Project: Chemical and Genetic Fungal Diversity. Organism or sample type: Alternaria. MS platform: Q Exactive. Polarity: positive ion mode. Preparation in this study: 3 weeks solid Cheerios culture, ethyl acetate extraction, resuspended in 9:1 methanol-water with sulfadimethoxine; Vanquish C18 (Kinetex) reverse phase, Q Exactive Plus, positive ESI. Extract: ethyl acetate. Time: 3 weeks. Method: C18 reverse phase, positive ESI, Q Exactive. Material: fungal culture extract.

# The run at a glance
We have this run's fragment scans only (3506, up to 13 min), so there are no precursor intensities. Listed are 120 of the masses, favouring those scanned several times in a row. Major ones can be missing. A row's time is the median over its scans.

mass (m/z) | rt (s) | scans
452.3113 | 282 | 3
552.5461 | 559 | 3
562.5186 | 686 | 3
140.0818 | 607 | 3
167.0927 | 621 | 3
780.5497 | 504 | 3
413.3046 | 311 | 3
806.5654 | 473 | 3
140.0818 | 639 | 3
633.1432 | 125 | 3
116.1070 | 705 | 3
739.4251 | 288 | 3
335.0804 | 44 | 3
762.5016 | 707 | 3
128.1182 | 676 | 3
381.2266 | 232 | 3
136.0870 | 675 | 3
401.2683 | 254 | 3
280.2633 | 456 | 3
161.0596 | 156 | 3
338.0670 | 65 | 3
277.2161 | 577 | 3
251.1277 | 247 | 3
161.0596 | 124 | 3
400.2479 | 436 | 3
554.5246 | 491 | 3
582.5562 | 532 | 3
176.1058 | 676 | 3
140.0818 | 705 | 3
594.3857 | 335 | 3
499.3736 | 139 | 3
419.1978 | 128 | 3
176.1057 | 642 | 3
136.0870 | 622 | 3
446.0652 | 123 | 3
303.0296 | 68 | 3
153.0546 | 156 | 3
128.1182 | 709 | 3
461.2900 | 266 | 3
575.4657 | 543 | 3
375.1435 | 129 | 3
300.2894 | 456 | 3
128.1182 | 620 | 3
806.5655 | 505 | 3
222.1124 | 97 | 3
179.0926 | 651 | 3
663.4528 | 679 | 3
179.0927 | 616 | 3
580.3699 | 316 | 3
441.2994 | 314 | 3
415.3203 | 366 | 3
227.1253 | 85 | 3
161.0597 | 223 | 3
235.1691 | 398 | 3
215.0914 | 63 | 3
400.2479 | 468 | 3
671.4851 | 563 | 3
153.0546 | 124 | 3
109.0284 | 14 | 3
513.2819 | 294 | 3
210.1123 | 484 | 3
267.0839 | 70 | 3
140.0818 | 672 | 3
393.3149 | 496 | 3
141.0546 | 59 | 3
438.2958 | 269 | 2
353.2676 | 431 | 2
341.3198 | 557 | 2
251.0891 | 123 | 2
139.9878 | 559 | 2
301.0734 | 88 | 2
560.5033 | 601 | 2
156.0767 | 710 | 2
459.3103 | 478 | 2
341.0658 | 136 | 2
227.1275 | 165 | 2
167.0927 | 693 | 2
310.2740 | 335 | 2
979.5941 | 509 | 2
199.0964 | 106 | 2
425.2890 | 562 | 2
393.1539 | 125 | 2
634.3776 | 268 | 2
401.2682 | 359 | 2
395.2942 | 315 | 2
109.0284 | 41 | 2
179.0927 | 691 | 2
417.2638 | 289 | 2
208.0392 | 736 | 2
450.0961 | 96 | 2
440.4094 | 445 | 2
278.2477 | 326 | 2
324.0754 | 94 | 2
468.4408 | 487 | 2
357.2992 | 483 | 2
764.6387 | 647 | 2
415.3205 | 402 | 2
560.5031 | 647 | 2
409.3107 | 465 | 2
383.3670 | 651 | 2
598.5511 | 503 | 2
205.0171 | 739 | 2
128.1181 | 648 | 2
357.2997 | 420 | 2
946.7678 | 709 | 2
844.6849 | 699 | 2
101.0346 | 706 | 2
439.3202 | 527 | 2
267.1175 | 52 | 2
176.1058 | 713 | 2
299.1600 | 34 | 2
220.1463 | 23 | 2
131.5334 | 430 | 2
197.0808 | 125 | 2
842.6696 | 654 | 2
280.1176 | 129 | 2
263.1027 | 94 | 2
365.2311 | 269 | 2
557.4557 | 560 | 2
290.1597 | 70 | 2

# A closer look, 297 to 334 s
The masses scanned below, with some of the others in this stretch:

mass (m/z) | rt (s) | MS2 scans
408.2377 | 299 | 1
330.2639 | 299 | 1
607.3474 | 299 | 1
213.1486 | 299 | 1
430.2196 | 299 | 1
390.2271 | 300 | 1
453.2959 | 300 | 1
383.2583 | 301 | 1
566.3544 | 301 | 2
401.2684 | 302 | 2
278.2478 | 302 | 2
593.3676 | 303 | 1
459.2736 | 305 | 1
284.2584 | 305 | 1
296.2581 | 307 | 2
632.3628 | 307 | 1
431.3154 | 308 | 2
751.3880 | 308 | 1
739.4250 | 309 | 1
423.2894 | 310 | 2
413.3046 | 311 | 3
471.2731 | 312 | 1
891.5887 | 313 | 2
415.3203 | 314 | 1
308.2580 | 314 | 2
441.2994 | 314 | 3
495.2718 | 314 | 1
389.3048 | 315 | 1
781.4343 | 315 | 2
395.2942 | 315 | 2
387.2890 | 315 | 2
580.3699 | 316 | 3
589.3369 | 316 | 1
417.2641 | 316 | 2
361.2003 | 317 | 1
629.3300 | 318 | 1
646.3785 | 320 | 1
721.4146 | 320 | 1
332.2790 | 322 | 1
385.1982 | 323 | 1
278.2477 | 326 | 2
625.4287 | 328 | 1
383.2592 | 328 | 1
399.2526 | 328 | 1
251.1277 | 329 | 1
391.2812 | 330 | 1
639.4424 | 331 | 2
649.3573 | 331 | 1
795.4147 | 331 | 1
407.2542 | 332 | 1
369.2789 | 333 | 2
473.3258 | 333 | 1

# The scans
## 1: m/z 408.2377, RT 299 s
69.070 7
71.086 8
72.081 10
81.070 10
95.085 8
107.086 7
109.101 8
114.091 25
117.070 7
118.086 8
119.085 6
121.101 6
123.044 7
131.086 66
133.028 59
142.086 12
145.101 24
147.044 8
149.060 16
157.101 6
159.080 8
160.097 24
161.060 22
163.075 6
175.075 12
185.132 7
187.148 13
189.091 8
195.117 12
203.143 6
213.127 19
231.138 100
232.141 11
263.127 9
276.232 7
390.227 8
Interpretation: C22H34NO6+; most likely C22H33NO6 as [M+H]+. No structure assigned. Confidence 0.98. Likely class: Naphthofurans.
Chance of each structure for C22H33NO6 [M+H]+: Berkedrimane B, CC(=O)NC(C(=O)OC1CCC(C)(C)C2CC=C3C(=O)OCC3(O)C12C)C(C)C (0.47); Minioluteumide D, CC(=O)NC(C(=O)OC1CCC(C)(C)C2CC(O)C3=C(COC3=O)C12C)C(C)C (0.08); something else (0.45)
Peak formulas, by exact mass: 390.227: C22H32NO5+; 276.232: C18H30NO+; 263.127: C15H19O4+; 231.138: C15H19O2+; 213.127: C15H17O+; 203.143: C14H19O+; 195.117: C15H15+; 189.091: C12H13O2+; 187.148: C14H19+; 185.132: C14H17+; 175.075: C11H11O2+; 163.075: C10H11O2+; 161.060: C10H9O2+; 160.097: C7H14NO3+; 159.080: C11H11O+; 157.101: C12H13+; 149.060: C9H9O2+; 147.044: C9H7O2+; 145.101: C11H13+; 142.086: C7H12NO2+; 133.028: C8H5O2+; 131.086: C10H11+; 123.044: C7H7O2+; 119.085: C9H11+; 118.086: C5H12NO2+; 117.070: C9H9+; 114.091: C6H12NO+; 109.101: C8H13+; 107.086: C8H11+; 95.085: C7H11+; 81.070: C6H9+; 72.081: C4H10N+; 71.086: C5H11+; 69.070: C5H9+

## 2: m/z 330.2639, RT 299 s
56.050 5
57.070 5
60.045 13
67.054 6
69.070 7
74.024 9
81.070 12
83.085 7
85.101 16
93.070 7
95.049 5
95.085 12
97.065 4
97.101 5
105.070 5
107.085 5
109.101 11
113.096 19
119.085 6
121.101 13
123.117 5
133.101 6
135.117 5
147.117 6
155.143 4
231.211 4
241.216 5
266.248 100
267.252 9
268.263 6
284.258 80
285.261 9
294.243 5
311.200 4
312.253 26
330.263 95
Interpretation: C18H36NO4+; most likely C18H35NO4 as [M+H]+. No structure assigned. Confidence 0.98.
Chance of each structure for C18H35NO4 [M+H]+: 2-aminooctadecanedioic acid, NC(CCCCCCCCCCCCCCCC(=O)O)C(=O)O (0.19); something else (0.81)
Peak formulas, by exact mass: 330.263: C18H36NO4+ precursor; 312.253: C18H34NO3+; 294.243: C18H32NO2+; 284.258: C17H34NO2+; 268.263: C17H34NO+; 266.248: C17H32NO+; 241.216: C15H29O2+; 231.211: C17H27+; 147.117: C11H15+; 135.117: C10H15+; 133.101: C10H13+; 123.117: C9H15+; 119.085: C9H11+; 113.096: C7H13O+; 109.101: C8H13+; 107.085: C8H11+; 105.070: C8H9+; 97.101: C7H13+; 95.085: C7H11+; 95.049: C6H7O+; 93.070: C7H9+; 85.101: C6H13+; 83.085: C6H11+; 81.070: C6H9+; 74.024: C2H4NO2+; 69.070: C5H9+; 67.054: C5H7+; 60.045: C2H6NO+; 57.070: C4H9+; 56.050: C3H6N+

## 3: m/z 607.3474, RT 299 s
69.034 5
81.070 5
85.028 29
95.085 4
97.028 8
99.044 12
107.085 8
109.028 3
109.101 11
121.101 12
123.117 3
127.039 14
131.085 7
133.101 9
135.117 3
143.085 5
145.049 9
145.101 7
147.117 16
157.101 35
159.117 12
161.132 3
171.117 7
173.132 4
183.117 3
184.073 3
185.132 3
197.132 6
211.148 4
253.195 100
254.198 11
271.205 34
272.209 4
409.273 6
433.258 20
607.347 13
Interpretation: Composition C33H51O10+; not identified further. Confidence 1.00. Likely class: Steroids and steroid derivatives.
Peak formulas, by exact mass: 607.347: C33H51O10+ precursor; 433.258: C25H37O6+; 409.273: C27H37O3+; 271.205: C19H27O+; 253.195: C19H25+; 197.132: C15H17+; 173.132: C13H17+; 171.117: C13H15+; 159.117: C12H15+; 157.101: C12H13+; 147.117: C11H15+; 145.101: C11H13+; 145.049: C6H9O4+; 143.085: C11H11+; 133.101: C10H13+; 131.085: C10H11+; 127.039: C6H7O3+; 109.101: C8H13+; 107.085: C8H11+; 99.044: C5H7O2+; 97.028: C5H5O2+; 85.028: C4H5O2+; 81.070: C6H9+; 69.034: C4H5O+

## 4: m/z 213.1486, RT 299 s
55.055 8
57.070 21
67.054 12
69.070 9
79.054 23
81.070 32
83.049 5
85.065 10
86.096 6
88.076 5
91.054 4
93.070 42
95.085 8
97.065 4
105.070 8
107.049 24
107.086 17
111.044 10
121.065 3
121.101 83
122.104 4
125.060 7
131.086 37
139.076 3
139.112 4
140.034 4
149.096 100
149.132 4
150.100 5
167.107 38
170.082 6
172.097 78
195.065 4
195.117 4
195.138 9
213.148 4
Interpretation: Tentatively the lipid FA 10:2;O ethyl ester (C12H20O3, [M+H]+). Confidence 0.50.
Peak formulas, by exact mass: 213.148: C12H21O3+ precursor; 195.138: C12H19O2+; 167.107: C10H15O2+; 149.132: C11H17+; 149.096: C10H13O+; 131.086: C10H11+; 125.060: C7H9O2+; 111.044: C6H7O2+; 107.086: C8H11+; 107.049: C7H7O+; 105.070: C8H9+; 95.085: C7H11+; 93.070: C7H9+; 91.054: C7H7+; 85.065: C5H9O+; 83.049: C5H7O+; 81.070: C6H9+; 79.054: C6H7+; 69.070: C5H9+; 67.054: C5H7+; 57.070: C4H9+; 55.055: C4H7+

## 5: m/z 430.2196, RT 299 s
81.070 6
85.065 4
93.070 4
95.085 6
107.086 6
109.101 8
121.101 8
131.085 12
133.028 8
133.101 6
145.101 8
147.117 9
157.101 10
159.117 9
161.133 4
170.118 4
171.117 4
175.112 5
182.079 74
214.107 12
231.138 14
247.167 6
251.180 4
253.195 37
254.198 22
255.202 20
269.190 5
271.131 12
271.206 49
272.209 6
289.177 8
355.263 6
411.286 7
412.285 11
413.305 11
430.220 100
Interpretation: Comes out with scan 1, and the two masses fit one molecule, C22H33NO6, as [M+H]+ there and [M+Na]+ here. [M+Na]+ of C22H33NO6; a weak lead is Berkedrimane B, CC(=O)NC(C(=O)OC1CCC(C)(C)C2CC=C3C(=O)OCC3(O)C12C)C(C)C or something close to it. Confidence 0.54.
Chance of each structure for C22H33NO6 [M+Na]+: Berkedrimane B, CC(=O)NC(C(=O)OC1CCC(C)(C)C2CC=C3C(=O)OCC3(O)C12C)C(C)C (0.19); Minioluteumide E, CC(=O)NC(C(=O)OC1CC2C(C)(C)CCC(O)C2(C)C2=C1C(=O)OC2)C(C)C (0.04); Minioluteumide D, CC(=O)NC(C(=O)OC1CCC(C)(C)C2CC(O)C3=C(COC3=O)C12C)C(C)C (0.03); something else (0.74)
Peak formulas, by exact mass: 430.220: C22H33NNaO6+ precursor; 289.177: C16H26NaO3+; 271.206: C19H27O+; 271.131: C15H20NaO3+; 269.190: C19H25O+; 253.195: C19H25+; 251.180: C19H23+; 247.167: C14H24NaO2+; 231.138: C15H19O2+; 214.107: C10H16NO4+; 182.079: C7H13NNaO3+; 175.112: C12H15O+; 171.117: C13H15+; 170.118: C9H16NO2+; 161.133: C12H17+; 159.117: C12H15+; 157.101: C12H13+; 147.117: C11H15+; 145.101: C11H13+; 133.101: C10H13+; 133.028: C8H5O2+; 131.085: C10H11+; 109.101: C8H13+; 107.086: C8H11+; 95.085: C7H11+; 93.070: C7H9+; 85.065: C5H9O+; 81.070: C6H9+

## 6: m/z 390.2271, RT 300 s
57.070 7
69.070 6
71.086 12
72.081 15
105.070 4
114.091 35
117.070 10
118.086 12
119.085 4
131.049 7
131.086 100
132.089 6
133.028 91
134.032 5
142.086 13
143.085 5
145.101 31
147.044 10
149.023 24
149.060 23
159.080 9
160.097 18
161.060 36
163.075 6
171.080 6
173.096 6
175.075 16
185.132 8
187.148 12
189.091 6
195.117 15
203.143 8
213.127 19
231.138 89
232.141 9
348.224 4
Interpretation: Elutes with scan 1, and together they fit one molecule, C22H33NO6, as [M+H]+ there and [M+H-H2O]+ here. So this ion is probably C22H32NO5+.
Peak formulas, by exact mass: 231.138: C15H19O2+; 213.127: C15H17O+; 203.143: C14H19O+; 195.117: C15H15+; 189.091: C12H13O2+; 187.148: C14H19+; 185.132: C14H17+; 175.075: C11H11O2+; 173.096: C12H13O+; 171.080: C12H11O+; 163.075: C10H11O2+; 161.060: C10H9O2+; 160.097: C7H14NO3+; 159.080: C11H11O+; 149.060: C9H9O2+; 149.023: C8H5O3+; 147.044: C9H7O2+; 145.101: C11H13+; 143.085: C11H11+; 142.086: C7H12NO2+; 133.028: C8H5O2+; 131.086: C10H11+; 131.049: C9H7O+; 118.086: C5H12NO2+; 117.070: C9H9+; 114.091: C6H12NO+; 105.070: C8H9+; 72.081: C4H10N+; 71.086: C5H11+; 69.070: C5H9+; 57.070: C4H9+

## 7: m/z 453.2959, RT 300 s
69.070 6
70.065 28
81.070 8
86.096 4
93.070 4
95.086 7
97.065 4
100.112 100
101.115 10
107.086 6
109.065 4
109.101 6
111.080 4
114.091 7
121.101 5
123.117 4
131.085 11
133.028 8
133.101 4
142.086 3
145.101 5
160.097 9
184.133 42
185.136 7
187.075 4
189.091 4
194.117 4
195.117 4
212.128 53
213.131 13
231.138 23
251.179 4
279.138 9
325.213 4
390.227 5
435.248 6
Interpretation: Tentative composition C24H41N2O6+. Confidence 0.63.
Peak formulas, by exact mass: 390.227: C22H32NO5+; 231.138: C15H19O2+; 212.128: C11H18NO3+; 195.117: C15H15+; 194.117: C11H16NO2+; 184.133: C10H18NO2+; 160.097: C7H14NO3+; 145.101: C11H13+; 133.028: C8H5O2+; 131.085: C10H11+; 123.117: C9H15+; 114.091: C6H12NO+; 111.080: C7H11O+; 109.101: C8H13+; 107.086: C8H11+; 100.112: C6H14N+; 95.086: C7H11+; 93.070: C7H9+; 86.096: C5H12N+; 81.070: C6H9+; 70.065: C4H8N+; 69.070: C5H9+

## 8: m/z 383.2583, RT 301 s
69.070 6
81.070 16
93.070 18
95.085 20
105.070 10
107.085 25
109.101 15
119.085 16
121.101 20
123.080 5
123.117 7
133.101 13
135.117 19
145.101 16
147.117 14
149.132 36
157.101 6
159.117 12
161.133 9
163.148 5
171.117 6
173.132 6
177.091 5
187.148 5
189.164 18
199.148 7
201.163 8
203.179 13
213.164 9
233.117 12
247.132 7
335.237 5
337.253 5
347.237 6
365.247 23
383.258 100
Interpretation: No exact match. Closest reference: terpestacin, CC1=CCC2(C)C(=O)C(O)=C(C(C)CO)C2CC=C(C)C(O)CCC(C)=CCC1 ([M+H-H2O]+ 385.2737), shifted by -2.0157 (-H2). 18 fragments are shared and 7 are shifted. That gives C25H35O3+. The scaffold is a hypothesis.
Peak formulas, by exact mass: 383.258: C25H35O3+ precursor; 365.247: C25H33O2+; 347.237: C25H31O+; 213.164: C16H21+; 201.163: C15H21+; 199.148: C15H19+; 189.164: C14H21+; 187.148: C14H19+; 173.132: C13H17+; 171.117: C13H15+; 163.148: C12H19+; 161.133: C12H17+; 159.117: C12H15+; 157.101: C12H13+; 149.132: C11H17+; 147.117: C11H15+; 145.101: C11H13+; 135.117: C10H15+; 133.101: C10H13+; 123.117: C9H15+; 119.085: C9H11+; 109.101: C8H13+; 107.085: C8H11+; 105.070: C8H9+; 95.085: C7H11+; 93.070: C7H9+; 81.070: C6H9+

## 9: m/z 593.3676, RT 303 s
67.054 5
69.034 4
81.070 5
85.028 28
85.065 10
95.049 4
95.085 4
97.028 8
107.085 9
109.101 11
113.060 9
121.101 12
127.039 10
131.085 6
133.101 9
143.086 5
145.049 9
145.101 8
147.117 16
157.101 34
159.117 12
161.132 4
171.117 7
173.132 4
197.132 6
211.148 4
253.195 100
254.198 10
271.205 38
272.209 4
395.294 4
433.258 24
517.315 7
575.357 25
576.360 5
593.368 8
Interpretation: Composition C33H53O9+; not identified further. Confidence 1.00. Likely class: Steroids and steroid derivatives.
Peak formulas, by exact mass: 593.368: C33H53O9+ precursor; 575.357: C33H51O8+; 517.315: C30H45O7+; 433.258: C25H37O6+; 395.294: C27H39O2+; 271.205: C19H27O+; 253.195: C19H25+; 197.132: C15H17+; 173.132: C13H17+; 171.117: C13H15+; 159.117: C12H15+; 157.101: C12H13+; 147.117: C11H15+; 145.101: C11H13+; 145.049: C6H9O4+; 143.086: C11H11+; 133.101: C10H13+; 131.085: C10H11+; 127.039: C6H7O3+; 113.060: C6H9O2+; 109.101: C8H13+; 107.085: C8H11+; 97.028: C5H5O2+; 95.085: C7H11+; 85.065: C5H9O+; 85.028: C4H5O2+; 81.070: C6H9+; 69.034: C4H5O+; 67.054: C5H7+

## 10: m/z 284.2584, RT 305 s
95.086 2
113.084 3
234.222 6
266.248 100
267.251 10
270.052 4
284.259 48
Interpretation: C17H34NO2+; most likely C17H33NO2 as [M+H]+. No structure assigned. Confidence 0.94.
Peak formulas, by exact mass: 284.259: C17H34NO2+ precursor; 266.248: C17H32NO+; 234.222: C16H28N+

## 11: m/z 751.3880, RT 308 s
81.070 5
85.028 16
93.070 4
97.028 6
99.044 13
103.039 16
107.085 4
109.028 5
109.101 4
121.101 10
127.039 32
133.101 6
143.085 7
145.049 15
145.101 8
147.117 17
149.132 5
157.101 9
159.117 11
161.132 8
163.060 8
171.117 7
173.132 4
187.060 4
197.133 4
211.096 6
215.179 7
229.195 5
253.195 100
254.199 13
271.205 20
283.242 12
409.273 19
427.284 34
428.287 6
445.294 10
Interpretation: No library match. Formula candidates: C39H59O14+ 0.31. Losses from the precursor: C12H20O10 to 427.284. Fragments with one fitting formula: 171.117 C13H15+, 163.060 C6H11O5+, 161.132 C12H17+, 159.117 C12H15+, 157.101 C12H13+, 149.132 C11H17+, 147.117 C11H15+, 145.101 C11H13+, 145.049 C6H9O4+, 143.085 C11H11+, 133.101 C10H13+, 127.039 C6H7O3+, 109.028 C6H5O2+, 103.039 C4H7O3+, 99.044 C5H7O2+, 97.028 C5H5O2+, 85.028 C4H5O2+.

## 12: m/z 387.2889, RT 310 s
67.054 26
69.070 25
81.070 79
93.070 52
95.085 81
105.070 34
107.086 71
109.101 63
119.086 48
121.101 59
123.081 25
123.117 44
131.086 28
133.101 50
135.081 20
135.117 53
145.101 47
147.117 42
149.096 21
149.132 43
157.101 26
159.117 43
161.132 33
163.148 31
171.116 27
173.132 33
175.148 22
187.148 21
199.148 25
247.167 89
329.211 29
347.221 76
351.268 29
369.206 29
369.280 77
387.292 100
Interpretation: Composition C25H39O3+; not identified further. Confidence 1.00. Likely class: Prenol lipids.
Peak formulas, by exact mass: 387.292: C25H39O3+ precursor; 369.280: C25H37O2+; 351.268: C25H35O+; 329.211: C21H29O3+; 199.148: C15H19+; 187.148: C14H19+; 175.148: C13H19+; 173.132: C13H17+; 171.116: C13H15+; 163.148: C12H19+; 161.132: C12H17+; 159.117: C12H15+; 157.101: C12H13+; 149.132: C11H17+; 149.096: C10H13O+; 147.117: C11H15+; 145.101: C11H13+; 135.117: C10H15+; 135.081: C9H11O+; 133.101: C10H13+; 131.086: C10H11+; 123.117: C9H15+; 123.081: C8H11O+; 119.086: C9H11+; 109.101: C8H13+; 107.086: C8H11+; 105.070: C8H9+; 95.085: C7H11+; 93.070: C7H9+; 81.070: C6H9+; 69.070: C5H9+; 67.054: C5H7+

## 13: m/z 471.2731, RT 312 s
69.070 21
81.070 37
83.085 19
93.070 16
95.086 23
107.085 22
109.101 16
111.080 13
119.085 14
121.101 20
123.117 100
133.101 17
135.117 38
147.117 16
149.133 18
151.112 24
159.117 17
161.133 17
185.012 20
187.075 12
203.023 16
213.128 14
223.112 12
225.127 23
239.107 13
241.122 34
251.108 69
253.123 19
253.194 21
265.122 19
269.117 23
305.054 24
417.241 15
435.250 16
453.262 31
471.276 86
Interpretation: Tentative composition C28H39O6+. Confidence 0.81.
Peak formulas, by exact mass: 471.276: C28H39O6+ precursor; 453.262: C28H37O5+; 417.241: C28H33O3+; 269.117: C17H17O3+; 265.122: C18H17O2+; 253.194: C19H25+; 253.123: C17H17O2+; 241.122: C16H17O2+; 239.107: C16H15O2+; 225.127: C16H17O+; 223.112: C16H15O+; 213.128: C15H17O+; 187.075: C12H11O2+; 161.133: C12H17+; 159.117: C12H15+; 151.112: C10H15O+; 149.133: C11H17+; 147.117: C11H15+; 135.117: C10H15+; 133.101: C10H13+; 123.117: C9H15+; 119.085: C9H11+; 111.080: C7H11O+; 109.101: C8H13+; 107.085: C8H11+; 95.086: C7H11+; 93.070: C7H9+; 83.085: C6H11+; 81.070: C6H9+; 69.070: C5H9+

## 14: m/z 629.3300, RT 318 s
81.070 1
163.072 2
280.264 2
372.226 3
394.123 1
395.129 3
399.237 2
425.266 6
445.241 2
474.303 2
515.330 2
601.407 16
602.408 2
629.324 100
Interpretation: Tentative composition C31H50KN4O7+. Another ion of the same compound would help confirm this.

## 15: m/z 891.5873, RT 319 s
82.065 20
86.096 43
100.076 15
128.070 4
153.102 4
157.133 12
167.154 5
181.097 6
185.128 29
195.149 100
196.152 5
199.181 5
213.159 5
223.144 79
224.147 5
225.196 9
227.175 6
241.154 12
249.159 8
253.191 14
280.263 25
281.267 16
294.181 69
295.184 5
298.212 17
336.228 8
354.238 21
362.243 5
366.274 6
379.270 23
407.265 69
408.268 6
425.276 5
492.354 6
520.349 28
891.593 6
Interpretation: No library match. No formula scored well. Fragments with one fitting formula: 167.154 C10H19N2+, 157.133 C8H17N2O+, 100.076 C5H10NO+, 86.096 C5H12N+, 82.065 C5H8N+. Possible markers: 86.096 (leucine or isoleucine immonium).

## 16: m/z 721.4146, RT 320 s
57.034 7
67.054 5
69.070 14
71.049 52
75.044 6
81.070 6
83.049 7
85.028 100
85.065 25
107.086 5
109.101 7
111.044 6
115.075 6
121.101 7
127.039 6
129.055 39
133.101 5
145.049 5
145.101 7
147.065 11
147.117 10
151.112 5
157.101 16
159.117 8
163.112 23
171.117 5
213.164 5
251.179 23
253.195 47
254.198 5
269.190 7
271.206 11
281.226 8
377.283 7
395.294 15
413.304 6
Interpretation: Tentative composition C39H61O12+. Confidence 0.81. Likely class: Steroids and steroid derivatives.
Peak formulas, by exact mass: 413.304: C27H41O3+; 395.294: C27H39O2+; 377.283: C27H37O+; 281.226: C21H29+; 271.206: C19H27O+; 269.190: C19H25O+; 253.195: C19H25+; 251.179: C19H23+; 213.164: C16H21+; 171.117: C13H15+; 163.112: C11H15O+; 159.117: C12H15+; 157.101: C12H13+; 151.112: C10H15O+; 147.117: C11H15+; 147.065: C6H11O4+; 145.101: C11H13+; 145.049: C6H9O4+; 133.101: C10H13+; 129.055: C6H9O3+; 127.039: C6H7O3+; 115.075: C6H11O2+; 111.044: C6H7O2+; 109.101: C8H13+; 107.086: C8H11+; 85.065: C5H9O+; 85.028: C4H5O2+; 83.049: C5H7O+; 81.070: C6H9+; 75.044: C3H7O2+; 71.049: C4H7O+; 69.070: C5H9+; 67.054: C5H7+; 57.034: C3H5O+

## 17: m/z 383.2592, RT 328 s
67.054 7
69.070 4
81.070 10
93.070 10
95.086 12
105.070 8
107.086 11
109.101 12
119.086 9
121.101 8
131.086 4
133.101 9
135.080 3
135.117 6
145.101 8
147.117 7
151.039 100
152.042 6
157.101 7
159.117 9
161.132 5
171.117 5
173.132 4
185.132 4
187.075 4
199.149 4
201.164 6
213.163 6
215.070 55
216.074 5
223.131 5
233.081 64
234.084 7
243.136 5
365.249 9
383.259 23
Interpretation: Composition C25H35O3+; not identified further. This scan alone may not settle the call. Confidence 0.94.
Peak formulas, by exact mass: 383.259: C25H35O3+ precursor; 215.070: C13H11O3+; 213.163: C16H21+; 201.164: C15H21+; 199.149: C15H19+; 187.075: C12H11O2+; 185.132: C14H17+; 171.117: C13H15+; 161.132: C12H17+; 159.117: C12H15+; 157.101: C12H13+; 151.039: C8H7O3+; 147.117: C11H15+; 145.101: C11H13+; 135.117: C10H15+; 133.101: C10H13+; 119.086: C9H11+; 109.101: C8H13+; 107.086: C8H11+; 105.070: C8H9+; 95.086: C7H11+; 93.070: C7H9+; 81.070: C6H9+; 67.054: C5H7+

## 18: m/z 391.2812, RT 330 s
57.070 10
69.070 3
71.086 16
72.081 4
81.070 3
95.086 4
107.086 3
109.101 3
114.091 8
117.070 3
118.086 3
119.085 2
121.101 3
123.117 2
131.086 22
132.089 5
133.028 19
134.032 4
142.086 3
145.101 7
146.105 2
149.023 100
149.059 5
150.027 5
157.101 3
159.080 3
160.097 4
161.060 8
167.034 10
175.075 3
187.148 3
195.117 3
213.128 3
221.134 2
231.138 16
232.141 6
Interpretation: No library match. No formula scored well. Fragments with one fitting formula: 145.101 C11H13+, 131.086 C10H11+, 114.091 C6H12NO+, 71.086 C5H11+, 57.070 C4H9+.

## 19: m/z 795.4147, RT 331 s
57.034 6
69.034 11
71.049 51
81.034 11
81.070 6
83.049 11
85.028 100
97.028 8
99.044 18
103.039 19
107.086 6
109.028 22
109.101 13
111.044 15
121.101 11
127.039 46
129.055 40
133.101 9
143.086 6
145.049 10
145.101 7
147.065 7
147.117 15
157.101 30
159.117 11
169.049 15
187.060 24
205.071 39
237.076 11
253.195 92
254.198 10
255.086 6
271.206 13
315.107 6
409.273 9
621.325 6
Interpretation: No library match. No formula scored well. Fragments with one fitting formula: 169.049 C8H9O4+, 159.117 C12H15+, 157.101 C12H13+, 147.117 C11H15+, 147.065 C6H11O4+, 145.101 C11H13+, 145.049 C6H9O4+, 143.086 C11H11+, 133.101 C10H13+, 129.055 C6H9O3+, 127.039 C6H7O3+, 111.044 C6H7O2+, 109.101 C8H13+, 109.028 C6H5O2+, 107.086 C8H11+, 103.039 C4H7O3+, 99.044 C5H7O2+, 97.028 C5H5O2+, 85.028 C4H5O2+, 83.049 C5H7O+, 81.070 C6H9+, 81.034 C5H5O+, 71.049 C4H7O+, 69.034 C4H5O+, 57.034 C3H5O+.

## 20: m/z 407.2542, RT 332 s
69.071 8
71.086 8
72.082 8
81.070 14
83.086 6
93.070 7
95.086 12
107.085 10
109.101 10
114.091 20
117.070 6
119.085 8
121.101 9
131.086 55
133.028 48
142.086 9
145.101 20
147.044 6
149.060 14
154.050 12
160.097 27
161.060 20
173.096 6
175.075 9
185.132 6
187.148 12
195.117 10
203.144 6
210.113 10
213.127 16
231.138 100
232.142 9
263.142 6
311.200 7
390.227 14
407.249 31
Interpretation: Tentatively Purpuride D, CC(=O)NC(C(=O)OC1CCC(C)(C)C2C=CC3=C(COC3=O)C12C)C(C)C (C22H31NO5, [M+NH4]+). Confidence 0.66.
Chance of each structure for C22H31NO5 [M+NH4]+: Purpuride D, CC(=O)NC(C(=O)OC1CCC(C)(C)C2C=CC3=C(COC3=O)C12C)C(C)C (0.66); something else (0.34)
Peak formulas, by exact mass: 390.227: C22H32NO5+; 311.200: C21H27O2+; 263.142: C19H19O+; 231.138: C15H19O2+; 213.127: C15H17O+; 210.113: C11H16NO3+; 203.144: C14H19O+; 195.117: C15H15+; 187.148: C14H19+; 185.132: C14H17+; 175.075: C11H11O2+; 173.096: C12H13O+; 161.060: C10H9O2+; 160.097: C7H14NO3+; 154.050: C7H8NO3+; 149.060: C9H9O2+; 147.044: C9H7O2+; 145.101: C11H13+; 142.086: C7H12NO2+; 133.028: C8H5O2+; 131.086: C10H11+; 119.085: C9H11+; 117.070: C9H9+; 114.091: C6H12NO+; 109.101: C8H13+; 107.085: C8H11+; 95.086: C7H11+; 93.070: C7H9+; 83.086: C6H11+; 81.070: C6H9+; 72.082: C4H10N+; 71.086: C5H11+; 69.071: C5H9+

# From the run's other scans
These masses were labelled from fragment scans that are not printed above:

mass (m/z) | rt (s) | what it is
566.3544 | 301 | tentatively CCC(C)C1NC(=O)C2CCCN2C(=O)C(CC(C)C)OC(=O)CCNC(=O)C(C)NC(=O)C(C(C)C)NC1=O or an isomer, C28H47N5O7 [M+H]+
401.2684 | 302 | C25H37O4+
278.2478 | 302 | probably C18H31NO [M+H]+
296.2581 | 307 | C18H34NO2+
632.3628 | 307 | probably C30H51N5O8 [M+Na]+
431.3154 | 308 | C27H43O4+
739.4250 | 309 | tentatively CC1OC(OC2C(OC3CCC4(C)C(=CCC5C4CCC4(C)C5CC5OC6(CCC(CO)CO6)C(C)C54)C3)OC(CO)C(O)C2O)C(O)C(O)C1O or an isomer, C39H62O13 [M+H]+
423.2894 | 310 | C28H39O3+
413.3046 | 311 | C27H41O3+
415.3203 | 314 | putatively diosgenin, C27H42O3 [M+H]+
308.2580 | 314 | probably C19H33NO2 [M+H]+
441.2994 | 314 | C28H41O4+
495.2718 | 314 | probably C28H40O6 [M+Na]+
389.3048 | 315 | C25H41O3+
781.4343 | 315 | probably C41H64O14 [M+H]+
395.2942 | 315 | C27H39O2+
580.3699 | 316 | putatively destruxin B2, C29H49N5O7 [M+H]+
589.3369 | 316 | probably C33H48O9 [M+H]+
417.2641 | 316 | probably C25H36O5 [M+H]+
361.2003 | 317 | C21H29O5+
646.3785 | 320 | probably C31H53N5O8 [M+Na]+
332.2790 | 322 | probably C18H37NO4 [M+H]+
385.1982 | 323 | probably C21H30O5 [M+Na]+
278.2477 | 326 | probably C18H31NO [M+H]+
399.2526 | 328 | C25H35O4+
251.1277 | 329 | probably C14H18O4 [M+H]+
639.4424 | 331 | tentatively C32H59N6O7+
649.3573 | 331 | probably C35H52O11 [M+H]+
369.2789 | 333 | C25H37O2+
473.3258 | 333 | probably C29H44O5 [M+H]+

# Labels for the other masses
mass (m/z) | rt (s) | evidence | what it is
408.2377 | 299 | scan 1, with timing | probably [M+H]+ of the molecule that gives 430.2196 (tentatively Berkedrimane B or an isomer)
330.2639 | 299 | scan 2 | probably C18H35NO4 [M+H]+
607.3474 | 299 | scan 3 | C33H51O10+
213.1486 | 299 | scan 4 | tentatively FA 10:2;O ethyl ester, C12H20O3 [M+H]+
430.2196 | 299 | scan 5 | tentatively Berkedrimane B or an isomer, C22H33NO6 [M+Na]+
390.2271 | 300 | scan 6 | C22H32NO5+
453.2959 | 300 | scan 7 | tentatively C24H41N2O6+
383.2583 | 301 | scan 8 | C25H35O3+
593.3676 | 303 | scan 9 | C33H53O9+
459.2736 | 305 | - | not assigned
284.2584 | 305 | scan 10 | probably C17H33NO2 [M+H]+
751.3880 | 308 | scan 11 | not assigned
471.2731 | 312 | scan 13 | tentatively C28H39O6+
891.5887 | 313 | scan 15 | not assigned
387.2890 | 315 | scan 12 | C25H39O3+
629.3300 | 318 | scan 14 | tentatively C31H50KN4O7+
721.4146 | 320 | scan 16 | tentatively C39H61O12+
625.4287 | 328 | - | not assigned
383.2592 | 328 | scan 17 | probably C25H35O3+
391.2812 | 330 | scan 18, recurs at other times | not assigned (perhaps background, or a peak's tail)
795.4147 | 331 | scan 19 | not assigned
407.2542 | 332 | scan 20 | tentatively Purpuride D, C22H31NO5 [M+NH4]+

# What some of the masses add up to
- At 299 s, 2 masses probably come from one molecule, tentatively Berkedrimane B or an isomer (C22H33NO6): 430.2196 [M+Na]+ and 408.2377 [M+H]+.